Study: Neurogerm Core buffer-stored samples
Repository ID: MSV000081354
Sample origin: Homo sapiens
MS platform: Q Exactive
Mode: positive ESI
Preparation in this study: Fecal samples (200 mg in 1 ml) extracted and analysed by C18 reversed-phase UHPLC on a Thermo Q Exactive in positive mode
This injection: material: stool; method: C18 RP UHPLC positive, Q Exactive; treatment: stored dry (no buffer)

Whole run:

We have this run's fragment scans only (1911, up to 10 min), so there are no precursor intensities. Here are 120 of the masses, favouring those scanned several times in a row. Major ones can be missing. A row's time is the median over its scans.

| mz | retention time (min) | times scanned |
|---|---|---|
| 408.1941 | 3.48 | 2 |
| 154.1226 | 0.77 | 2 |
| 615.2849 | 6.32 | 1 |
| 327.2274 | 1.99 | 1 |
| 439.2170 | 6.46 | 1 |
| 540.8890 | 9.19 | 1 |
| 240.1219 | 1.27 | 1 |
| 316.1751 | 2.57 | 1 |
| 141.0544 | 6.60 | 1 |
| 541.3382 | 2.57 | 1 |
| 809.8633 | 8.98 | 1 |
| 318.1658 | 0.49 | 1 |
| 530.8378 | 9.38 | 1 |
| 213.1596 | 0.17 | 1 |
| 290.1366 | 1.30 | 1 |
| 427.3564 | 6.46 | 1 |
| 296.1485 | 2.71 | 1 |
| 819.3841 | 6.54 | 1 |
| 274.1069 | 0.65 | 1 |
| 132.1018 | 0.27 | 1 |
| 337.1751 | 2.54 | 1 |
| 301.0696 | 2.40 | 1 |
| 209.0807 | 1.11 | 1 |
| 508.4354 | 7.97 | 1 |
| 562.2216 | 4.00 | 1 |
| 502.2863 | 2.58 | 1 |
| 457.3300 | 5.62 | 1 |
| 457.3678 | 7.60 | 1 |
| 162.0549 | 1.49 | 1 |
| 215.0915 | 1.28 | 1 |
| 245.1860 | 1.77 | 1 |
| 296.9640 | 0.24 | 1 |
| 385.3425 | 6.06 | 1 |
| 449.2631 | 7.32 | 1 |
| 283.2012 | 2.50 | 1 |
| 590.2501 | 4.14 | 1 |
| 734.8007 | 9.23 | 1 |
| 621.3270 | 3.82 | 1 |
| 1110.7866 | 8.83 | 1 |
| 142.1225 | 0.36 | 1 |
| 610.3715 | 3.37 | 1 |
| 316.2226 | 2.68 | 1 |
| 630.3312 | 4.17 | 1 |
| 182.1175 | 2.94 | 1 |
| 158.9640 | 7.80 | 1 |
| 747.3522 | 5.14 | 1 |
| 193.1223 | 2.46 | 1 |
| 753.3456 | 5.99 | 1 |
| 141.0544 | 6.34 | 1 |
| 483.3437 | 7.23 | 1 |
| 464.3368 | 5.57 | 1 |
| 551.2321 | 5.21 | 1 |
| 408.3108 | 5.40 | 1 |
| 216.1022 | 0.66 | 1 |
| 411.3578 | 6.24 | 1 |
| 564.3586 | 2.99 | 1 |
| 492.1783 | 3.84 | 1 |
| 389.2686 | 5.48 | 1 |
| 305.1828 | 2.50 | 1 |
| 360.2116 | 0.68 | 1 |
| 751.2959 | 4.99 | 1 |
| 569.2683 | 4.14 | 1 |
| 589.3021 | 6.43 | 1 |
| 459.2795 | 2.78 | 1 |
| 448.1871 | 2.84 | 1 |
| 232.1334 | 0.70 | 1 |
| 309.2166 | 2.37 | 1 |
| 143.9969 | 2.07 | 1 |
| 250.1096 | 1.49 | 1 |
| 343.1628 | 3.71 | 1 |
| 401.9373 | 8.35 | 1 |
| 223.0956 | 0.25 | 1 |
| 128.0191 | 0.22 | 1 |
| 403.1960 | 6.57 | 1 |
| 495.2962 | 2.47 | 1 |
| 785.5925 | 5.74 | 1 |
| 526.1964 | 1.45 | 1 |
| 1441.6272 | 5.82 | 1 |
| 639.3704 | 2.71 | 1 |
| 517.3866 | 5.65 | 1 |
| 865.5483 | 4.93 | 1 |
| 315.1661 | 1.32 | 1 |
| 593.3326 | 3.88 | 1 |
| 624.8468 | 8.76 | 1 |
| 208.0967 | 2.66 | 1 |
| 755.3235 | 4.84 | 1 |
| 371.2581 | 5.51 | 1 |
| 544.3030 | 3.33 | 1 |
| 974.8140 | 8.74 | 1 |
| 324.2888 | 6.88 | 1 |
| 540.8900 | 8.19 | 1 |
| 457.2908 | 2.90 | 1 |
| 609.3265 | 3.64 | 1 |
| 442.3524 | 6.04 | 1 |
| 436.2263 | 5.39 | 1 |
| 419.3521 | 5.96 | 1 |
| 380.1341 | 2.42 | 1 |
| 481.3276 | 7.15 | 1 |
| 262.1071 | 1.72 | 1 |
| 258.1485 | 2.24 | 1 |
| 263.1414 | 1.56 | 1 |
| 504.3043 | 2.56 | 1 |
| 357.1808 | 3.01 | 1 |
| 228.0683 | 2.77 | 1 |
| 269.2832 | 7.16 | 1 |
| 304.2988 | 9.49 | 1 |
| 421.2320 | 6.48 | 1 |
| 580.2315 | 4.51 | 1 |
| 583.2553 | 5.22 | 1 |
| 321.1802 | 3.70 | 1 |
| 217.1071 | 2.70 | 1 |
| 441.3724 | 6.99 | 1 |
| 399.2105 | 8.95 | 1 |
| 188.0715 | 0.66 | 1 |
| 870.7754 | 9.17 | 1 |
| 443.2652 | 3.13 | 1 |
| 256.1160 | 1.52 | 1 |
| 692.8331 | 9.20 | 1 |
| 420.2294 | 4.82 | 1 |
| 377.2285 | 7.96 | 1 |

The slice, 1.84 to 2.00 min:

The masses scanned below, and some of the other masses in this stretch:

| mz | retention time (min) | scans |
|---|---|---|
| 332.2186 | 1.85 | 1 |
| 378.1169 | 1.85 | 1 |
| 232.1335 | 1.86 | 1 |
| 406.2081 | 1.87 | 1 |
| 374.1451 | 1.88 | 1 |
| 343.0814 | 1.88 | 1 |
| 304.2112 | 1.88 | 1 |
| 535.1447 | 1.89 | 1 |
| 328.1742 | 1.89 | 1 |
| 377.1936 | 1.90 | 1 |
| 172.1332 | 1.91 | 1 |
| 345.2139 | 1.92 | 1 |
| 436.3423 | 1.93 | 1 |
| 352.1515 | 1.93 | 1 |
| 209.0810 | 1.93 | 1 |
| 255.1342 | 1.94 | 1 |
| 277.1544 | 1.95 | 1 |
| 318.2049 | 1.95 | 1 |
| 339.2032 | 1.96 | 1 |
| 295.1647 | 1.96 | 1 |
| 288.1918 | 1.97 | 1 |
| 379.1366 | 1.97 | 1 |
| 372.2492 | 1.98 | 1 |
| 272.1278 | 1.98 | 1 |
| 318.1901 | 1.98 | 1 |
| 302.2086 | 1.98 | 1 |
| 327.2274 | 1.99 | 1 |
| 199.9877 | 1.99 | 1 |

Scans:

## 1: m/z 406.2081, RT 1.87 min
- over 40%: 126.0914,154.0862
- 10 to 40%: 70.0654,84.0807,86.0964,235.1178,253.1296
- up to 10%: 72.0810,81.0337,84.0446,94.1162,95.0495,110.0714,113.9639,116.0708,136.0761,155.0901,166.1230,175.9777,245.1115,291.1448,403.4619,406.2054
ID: By mass alone: 154.0862 C8H12NO2+, 126.0914 C7H12NO+, 86.0964 C5H12N+, 84.0807 C5H10N+, 72.0810 C4H10N+, 70.0654 C4H8N+. Possible markers: 84.0807 (lysine or pipecolate immonium). Tentative formulas, best first: C19H36NO4S2+ 0.33; C18H32NO9+ 0.33.

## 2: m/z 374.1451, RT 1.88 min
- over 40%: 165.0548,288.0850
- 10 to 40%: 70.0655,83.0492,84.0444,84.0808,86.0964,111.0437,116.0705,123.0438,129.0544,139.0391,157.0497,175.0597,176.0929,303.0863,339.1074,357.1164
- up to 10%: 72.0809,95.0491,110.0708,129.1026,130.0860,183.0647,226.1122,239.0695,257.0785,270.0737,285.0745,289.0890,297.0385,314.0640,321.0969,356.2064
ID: The ion is C16H24NO9+. Class: Organooxygen compounds.
Fragment ions: 83.0492 C5H7O+ | 95.0491 C6H7O+ | 111.0437 C6H7O2+ | 123.0438 C7H7O2+ | 129.0544 C6H9O3+ | 139.0391 C7H7O3+ | 157.0497 C7H9O4+ | 165.0548 C9H9O3+ | 175.0597 C7H11O5+ | 239.0695 C15H11O3+ | 285.0745 C16H13O5+ | 288.0850 C12H16O8+• | 303.0863 C16H15O6+ | 321.0969 C16H17O7+ (loss of 2 H2O + NH3) | 339.1074 C16H19O8+ (loss of H2O + NH3) | 357.1164 C16H21O9+ (loss of NH3)

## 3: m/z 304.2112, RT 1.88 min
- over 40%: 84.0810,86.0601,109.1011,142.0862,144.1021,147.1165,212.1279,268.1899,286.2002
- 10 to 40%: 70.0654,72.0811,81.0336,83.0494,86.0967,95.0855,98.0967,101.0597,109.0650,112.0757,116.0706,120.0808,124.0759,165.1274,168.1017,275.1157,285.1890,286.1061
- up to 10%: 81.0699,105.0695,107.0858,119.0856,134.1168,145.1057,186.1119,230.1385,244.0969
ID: Best ion formula, uncertain: C15H30NO5+.
Fragment ions: 70.0654 C4H8N+ | 72.0811 C4H10N+ | 81.0336 C5H5O+ | 81.0699 C6H9+ | 83.0494 C5H7O+ | 84.0810 C5H10N+ | 86.0601 C4H8NO+ | 86.0967 C5H12N+ | 95.0855 C7H11+ | 98.0967 C6H12N+ | 101.0597 C5H9O2+ | 105.0695 C8H9+ | 107.0858 C8H11+ | 109.0650 C7H9O+ | 109.1011 C8H13+ | 112.0757 C6H10NO+ | 116.0706 C5H10NO2+ | 119.0856 C9H11+ | 120.0808 C8H10N+ | 124.0759 C7H10NO+ | 134.1168 C6H16NO2+ | 142.0862 C7H12NO2+ | 144.1021 C7H14NO2+ | 147.1165 C11H15+ | 165.1274 C11H17O+ | 186.1119 C9H16NO3+ | 230.1385 C11H20NO4+ (loss of C4H10O) | 268.1899 C15H26NO3+ (loss of 2 H2O) | 286.2002 C15H28NO4+ (loss of H2O)

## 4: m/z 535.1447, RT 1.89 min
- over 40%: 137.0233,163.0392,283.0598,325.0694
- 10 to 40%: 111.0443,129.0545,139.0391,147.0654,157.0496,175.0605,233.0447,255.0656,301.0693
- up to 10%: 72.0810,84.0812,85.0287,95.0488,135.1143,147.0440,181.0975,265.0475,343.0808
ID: By mass alone: 139.0391 C7H7O3+, 129.0545 C6H9O3+, 111.0443 C6H7O2+, 85.0287 C4H5O2+, 84.0812 C5H10N+, 72.0810 C4H10N+.

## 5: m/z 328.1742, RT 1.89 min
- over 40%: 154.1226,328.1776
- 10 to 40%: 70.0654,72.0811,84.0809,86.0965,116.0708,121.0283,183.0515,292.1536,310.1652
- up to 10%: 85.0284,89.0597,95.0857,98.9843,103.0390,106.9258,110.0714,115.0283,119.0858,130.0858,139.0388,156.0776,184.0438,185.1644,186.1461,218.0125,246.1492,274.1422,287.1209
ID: Mass differences fit 2 H2O to 292.1536. Tentative formulas, best first: C16H26NO6+ 0.89. Under C16H26NO6+: fragment formulas: 310.1652 C16H24NO5+, 292.1536 C16H22NO4+, 246.1492 C15H20NO2+, 154.1226 C9H16NO+, 121.0283 C7H5O2+, 116.0708 C5H10NO2+, 95.0857 C7H11+, 86.0965 C5H12N+, 84.0809 C5H10N+, 72.0811 C4H10N+, 70.0654 C4H8N+.

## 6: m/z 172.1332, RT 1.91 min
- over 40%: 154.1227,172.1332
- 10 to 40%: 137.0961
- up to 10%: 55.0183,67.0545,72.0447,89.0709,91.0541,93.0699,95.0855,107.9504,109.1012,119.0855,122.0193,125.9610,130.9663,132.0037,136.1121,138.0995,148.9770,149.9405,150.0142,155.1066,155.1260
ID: gabapentin, C9H17NO2, [M+H]+, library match (level 2). SMILES NCC1(CC(=O)O)CCCCC1. Compound class: Organic acids and derivatives > Carboxylic acids and derivatives.
Fragment ions: 55.0183 C3H3O+ | 67.0545 C5H7+ | 91.0541 C7H7+ | 93.0699 C7H9+ | 95.0855 C7H11+ (loss of C2H7NO2) | 109.1012 C8H13+ (loss of CH5NO2) | 119.0855 C9H11+ (loss of 2 H2O + NH3) | 136.1121 C9H14N+ (loss of 2 H2O) | 137.0961 C9H13O+ (loss of H2O + NH3) | 154.1227 C9H16NO+ (loss of H2O) | 155.1066 C9H15O2+ (loss of NH3) | 172.1332 C9H18NO2+ precursor

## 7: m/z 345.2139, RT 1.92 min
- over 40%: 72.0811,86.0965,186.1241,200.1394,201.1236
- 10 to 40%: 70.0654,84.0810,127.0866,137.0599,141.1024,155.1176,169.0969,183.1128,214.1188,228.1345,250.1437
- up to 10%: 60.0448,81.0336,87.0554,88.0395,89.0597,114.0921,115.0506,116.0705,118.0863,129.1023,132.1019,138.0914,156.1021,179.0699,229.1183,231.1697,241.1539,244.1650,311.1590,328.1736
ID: Likely formula C15H28N4O5 ([M+H]+, ion C15H29N4O5+).
Fragment ions: 70.0654 C4H8N+ | 72.0811 C4H10N+ | 84.0810 C5H10N+ | 86.0965 C5H12N+ | 87.0554 C3H7N2O+ | 88.0395 C3H6NO2+ | 116.0705 C5H10NO2+ | 118.0863 C5H12NO2+ | 127.0866 C6H11N2O+ | 132.1019 C6H14NO2+ | 137.0599 C8H9O2+ | 141.1024 C7H13N2O+ | 155.1176 C8H15N2O+ | 169.0969 C8H13N2O2+ | 183.1128 C9H15N2O2+ | 186.1241 C8H16N3O2+ | 200.1394 C9H18N3O2+ | 201.1236 C9H17N2O3+ | 214.1188 C9H16N3O3+ | 228.1345 C10H18N3O3+ | 229.1183 C10H17N2O4+ | 250.1437 C14H20NO3+

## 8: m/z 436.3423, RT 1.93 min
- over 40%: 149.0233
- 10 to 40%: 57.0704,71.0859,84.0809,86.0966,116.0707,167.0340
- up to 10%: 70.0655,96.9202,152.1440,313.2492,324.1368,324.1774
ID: Likely formula C26H42O4 ([M+NH4]+, ion C26H46NO4+). Class: Benzene and substituted derivatives.
Fragment ions: 57.0704 C4H9+ | 71.0859 C5H11+ | 149.0233 C8H5O3+ | 152.1440 C10H18N+ | 167.0340 C8H7O4+

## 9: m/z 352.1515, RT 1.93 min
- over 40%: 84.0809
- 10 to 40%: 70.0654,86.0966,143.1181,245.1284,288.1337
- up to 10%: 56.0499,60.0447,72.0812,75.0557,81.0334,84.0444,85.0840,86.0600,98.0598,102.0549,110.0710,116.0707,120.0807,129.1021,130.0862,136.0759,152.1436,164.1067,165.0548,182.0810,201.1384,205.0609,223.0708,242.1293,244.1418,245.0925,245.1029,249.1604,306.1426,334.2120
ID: Best ion formula, uncertain: C16H22N3O6+. The call may need more than this one scan.
Fragment ions: 70.0654 C4H8N+ | 84.0809 C5H10N+ | 86.0966 C5H12N+ | 98.0598 C5H8NO+ | 116.0707 C5H10NO2+ | 130.0862 C6H12NO2+ | 136.0759 C8H10NO+ | 143.1181 C7H15N2O+ | 164.1067 C10H14NO+ | 205.0609 C10H9N2O3+ | 245.1284 C14H17N2O2+ | 249.1604 C14H21N2O2+ | 288.1337 C15H18N3O3+ (loss of CH2O2 + H2O)
Chance of each structure for C16H21N3O6 [M+H]+: Phe-Glu-Gly, NC(Cc1ccccc1)C(=O)NC(CCC(=O)O)C(=O)NCC(=O)O, p=40% | other, p=60%

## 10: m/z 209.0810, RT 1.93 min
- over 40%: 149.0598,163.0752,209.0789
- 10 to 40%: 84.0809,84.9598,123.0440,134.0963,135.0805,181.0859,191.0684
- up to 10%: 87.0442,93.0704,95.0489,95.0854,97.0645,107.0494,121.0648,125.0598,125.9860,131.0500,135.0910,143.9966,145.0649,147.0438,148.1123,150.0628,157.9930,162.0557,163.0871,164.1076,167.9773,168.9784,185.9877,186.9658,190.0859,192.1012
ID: Mass differences fit CO to 181.0859, CH2O2 to 163.0752, C2H4O2 to 149.0598, C2H2O3 to 135.0805. By mass alone: 135.0805 C9H11O+, 123.0440 C7H7O2+, 121.0648 C8H9O+.

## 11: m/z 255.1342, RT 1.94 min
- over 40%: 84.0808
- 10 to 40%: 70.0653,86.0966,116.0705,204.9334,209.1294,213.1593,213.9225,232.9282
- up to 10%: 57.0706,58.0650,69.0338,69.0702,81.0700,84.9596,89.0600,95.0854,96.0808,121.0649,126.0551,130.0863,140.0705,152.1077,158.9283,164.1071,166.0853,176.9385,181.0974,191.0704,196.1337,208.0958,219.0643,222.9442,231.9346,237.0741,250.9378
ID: Best ion formula, uncertain: C12H19N2O4+. Class: Carboxylic acids and derivatives.
Fragment ions: 57.0706 C4H9+ | 69.0702 C5H9+ | 70.0653 C4H8N+ | 81.0700 C6H9+ | 84.0808 C5H10N+ | 86.0966 C5H12N+ | 89.0600 C4H9O2+ | 95.0854 C7H11+ | 96.0808 C6H10N+ | 116.0705 C5H10NO2+ | 121.0649 C8H9O+ | 126.0551 C6H8NO2+ | 130.0863 C6H12NO2+ | 140.0705 C7H10NO2+ | 152.1077 C9H14NO+ | 164.1071 C10H14NO+ (loss of C2H5NO3) | 181.0974 C9H13N2O2+ (loss of C3H6O2) | 191.0704 C11H11O3+ | 196.1337 C11H18NO2+ (loss of CHNO2) | 208.0958 C11H14NO3+ (loss of CH5NO) | 209.1294 C11H17N2O2+ (loss of CH2O2)

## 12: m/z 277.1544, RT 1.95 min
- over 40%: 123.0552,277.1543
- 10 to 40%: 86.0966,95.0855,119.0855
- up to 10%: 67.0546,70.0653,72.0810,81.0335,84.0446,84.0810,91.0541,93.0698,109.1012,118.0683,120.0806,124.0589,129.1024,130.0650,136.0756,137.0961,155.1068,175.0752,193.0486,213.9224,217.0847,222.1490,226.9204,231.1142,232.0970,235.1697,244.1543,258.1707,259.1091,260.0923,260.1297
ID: The ion is C15H21N2O3+.
Fragment ions: 70.0653 C4H8N+ | 84.0810 C5H10N+ | 86.0966 C5H12N+ | 93.0698 C7H9+ | 95.0855 C7H11+ | 109.1012 C8H13+ | 119.0855 C9H11+ | 120.0806 C8H10N+ | 123.0552 C6H7N2O+ | 129.1024 C6H13N2O+ | 136.0756 C8H10NO+ | 137.0961 C9H13O+ | 155.1068 C9H15O2+ | 277.1543 C15H21N2O3+ precursor

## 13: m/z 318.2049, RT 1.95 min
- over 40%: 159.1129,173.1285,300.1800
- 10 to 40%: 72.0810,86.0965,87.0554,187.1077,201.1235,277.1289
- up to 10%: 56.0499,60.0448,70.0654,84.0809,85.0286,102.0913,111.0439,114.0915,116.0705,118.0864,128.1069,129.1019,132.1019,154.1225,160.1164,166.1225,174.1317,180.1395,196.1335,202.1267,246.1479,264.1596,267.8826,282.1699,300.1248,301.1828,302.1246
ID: By mass alone: 132.1019 C6H14NO2+, 114.0915 C6H12NO+, 87.0554 C3H7N2O+, 86.0965 C5H12N+, 84.0809 C5H10N+, 72.0810 C4H10N+, 70.0654 C4H8N+, 60.0448 C2H6NO+. Possible markers: 86.0965 (leucine or isoleucine immonium).

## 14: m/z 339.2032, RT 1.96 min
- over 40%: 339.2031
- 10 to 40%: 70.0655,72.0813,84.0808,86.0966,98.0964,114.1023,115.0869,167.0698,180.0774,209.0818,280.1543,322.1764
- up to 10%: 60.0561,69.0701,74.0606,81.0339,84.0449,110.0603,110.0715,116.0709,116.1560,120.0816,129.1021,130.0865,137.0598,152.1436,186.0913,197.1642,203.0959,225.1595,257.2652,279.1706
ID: Best ion formula, uncertain: C16H27N4O4+.
Fragment ions: 69.0701 C5H9+ | 70.0655 C4H8N+ | 72.0813 C4H10N+ | 74.0606 C3H8NO+ | 81.0339 C5H5O+ | 84.0449 C4H6NO+ | 84.0808 C5H10N+ | 86.0966 C5H12N+ | 98.0964 C6H12N+ | 110.0603 C6H8NO+ | 110.0715 C5H8N3+ | 114.1023 C5H12N3+ | 115.0869 C5H11N2O+ | 116.0709 C5H10NO2+ | 120.0816 C8H10N+ | 129.1021 C6H13N2O+ | 130.0865 C6H12NO2+ | 137.0598 C8H9O2+ | 152.1436 C10H18N+ | 167.0698 C9H11O3+ | 180.0774 C8H10N3O2+ | 186.0913 C12H12NO+ | 197.1642 C11H21N2O+ | 209.0818 C11H13O4+ | 225.1595 C12H21N2O2+ | 279.1706 C15H23N2O3+ (loss of CH4N2O) | 280.1543 C15H22NO4+ (loss of CH5N3) | 322.1764 C16H24N3O4+ (loss of NH3) | 339.2031 C16H27N4O4+ precursor

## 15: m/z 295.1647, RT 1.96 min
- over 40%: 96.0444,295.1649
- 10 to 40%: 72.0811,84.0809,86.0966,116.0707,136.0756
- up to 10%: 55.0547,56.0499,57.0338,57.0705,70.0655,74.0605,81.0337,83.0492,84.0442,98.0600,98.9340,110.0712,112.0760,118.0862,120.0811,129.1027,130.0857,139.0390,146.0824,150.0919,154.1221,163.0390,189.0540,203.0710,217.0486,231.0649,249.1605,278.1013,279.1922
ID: The ion is C15H23N2O4+. Class: Carboxylic acids and derivatives.
Fragment ions: 57.0705 C4H9+ | 70.0655 C4H8N+ | 72.0811 C4H10N+ | 81.0337 C5H5O+ | 83.0492 C5H7O+ | 84.0809 C5H10N+ | 86.0966 C5H12N+ | 96.0444 C5H6NO+ | 98.0600 C5H8NO+ | 116.0707 C5H10NO2+ | 118.0862 C5H12NO2+ | 120.0811 C8H10N+ | 129.1027 C6H13N2O+ | 130.0857 C6H12NO2+ | 136.0756 C8H10NO+ | 139.0390 C7H7O3+ | 150.0919 C9H12NO+ | 154.1221 C9H16NO+ | 163.0390 C9H7O3+ | 203.0710 C12H11O3+ | 249.1605 C14H21N2O2+ (loss of CH2O2) | 295.1649 C15H23N2O4+ precursor

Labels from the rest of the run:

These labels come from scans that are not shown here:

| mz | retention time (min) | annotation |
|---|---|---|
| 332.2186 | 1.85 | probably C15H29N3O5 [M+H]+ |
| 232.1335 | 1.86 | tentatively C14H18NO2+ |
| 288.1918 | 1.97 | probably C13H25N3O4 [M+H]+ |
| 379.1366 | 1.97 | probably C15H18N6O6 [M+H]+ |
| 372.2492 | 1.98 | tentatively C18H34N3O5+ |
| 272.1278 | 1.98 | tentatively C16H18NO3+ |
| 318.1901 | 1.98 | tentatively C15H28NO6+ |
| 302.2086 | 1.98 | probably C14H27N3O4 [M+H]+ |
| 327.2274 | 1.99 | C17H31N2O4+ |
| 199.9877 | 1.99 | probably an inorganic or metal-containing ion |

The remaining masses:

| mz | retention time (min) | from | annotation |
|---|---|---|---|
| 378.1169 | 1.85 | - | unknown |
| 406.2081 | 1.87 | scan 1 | unknown |
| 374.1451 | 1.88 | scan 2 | C16H24NO9+ |
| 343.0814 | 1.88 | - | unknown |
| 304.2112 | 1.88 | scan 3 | tentatively C15H30NO5+ |
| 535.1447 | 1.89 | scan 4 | unknown |
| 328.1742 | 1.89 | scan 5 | unknown |
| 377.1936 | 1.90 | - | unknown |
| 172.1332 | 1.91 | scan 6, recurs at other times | putatively gabapentin, C9H17NO2 [M+H]+ (perhaps background, or a peak's tail) |
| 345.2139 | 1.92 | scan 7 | probably C15H28N4O5 [M+H]+ |
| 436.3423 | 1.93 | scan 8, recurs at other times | probably C26H42O4 [M+NH4]+ (perhaps background, or a peak's tail) |
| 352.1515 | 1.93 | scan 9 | tentatively C16H22N3O6+ |
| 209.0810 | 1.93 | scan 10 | unknown |
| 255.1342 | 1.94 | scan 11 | tentatively C12H19N2O4+ |
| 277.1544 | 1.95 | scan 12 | C15H21N2O3+ |
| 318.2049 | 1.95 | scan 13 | unknown |
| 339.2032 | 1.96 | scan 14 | tentatively C16H27N4O4+ |
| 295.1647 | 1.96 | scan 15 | C15H23N2O4+ |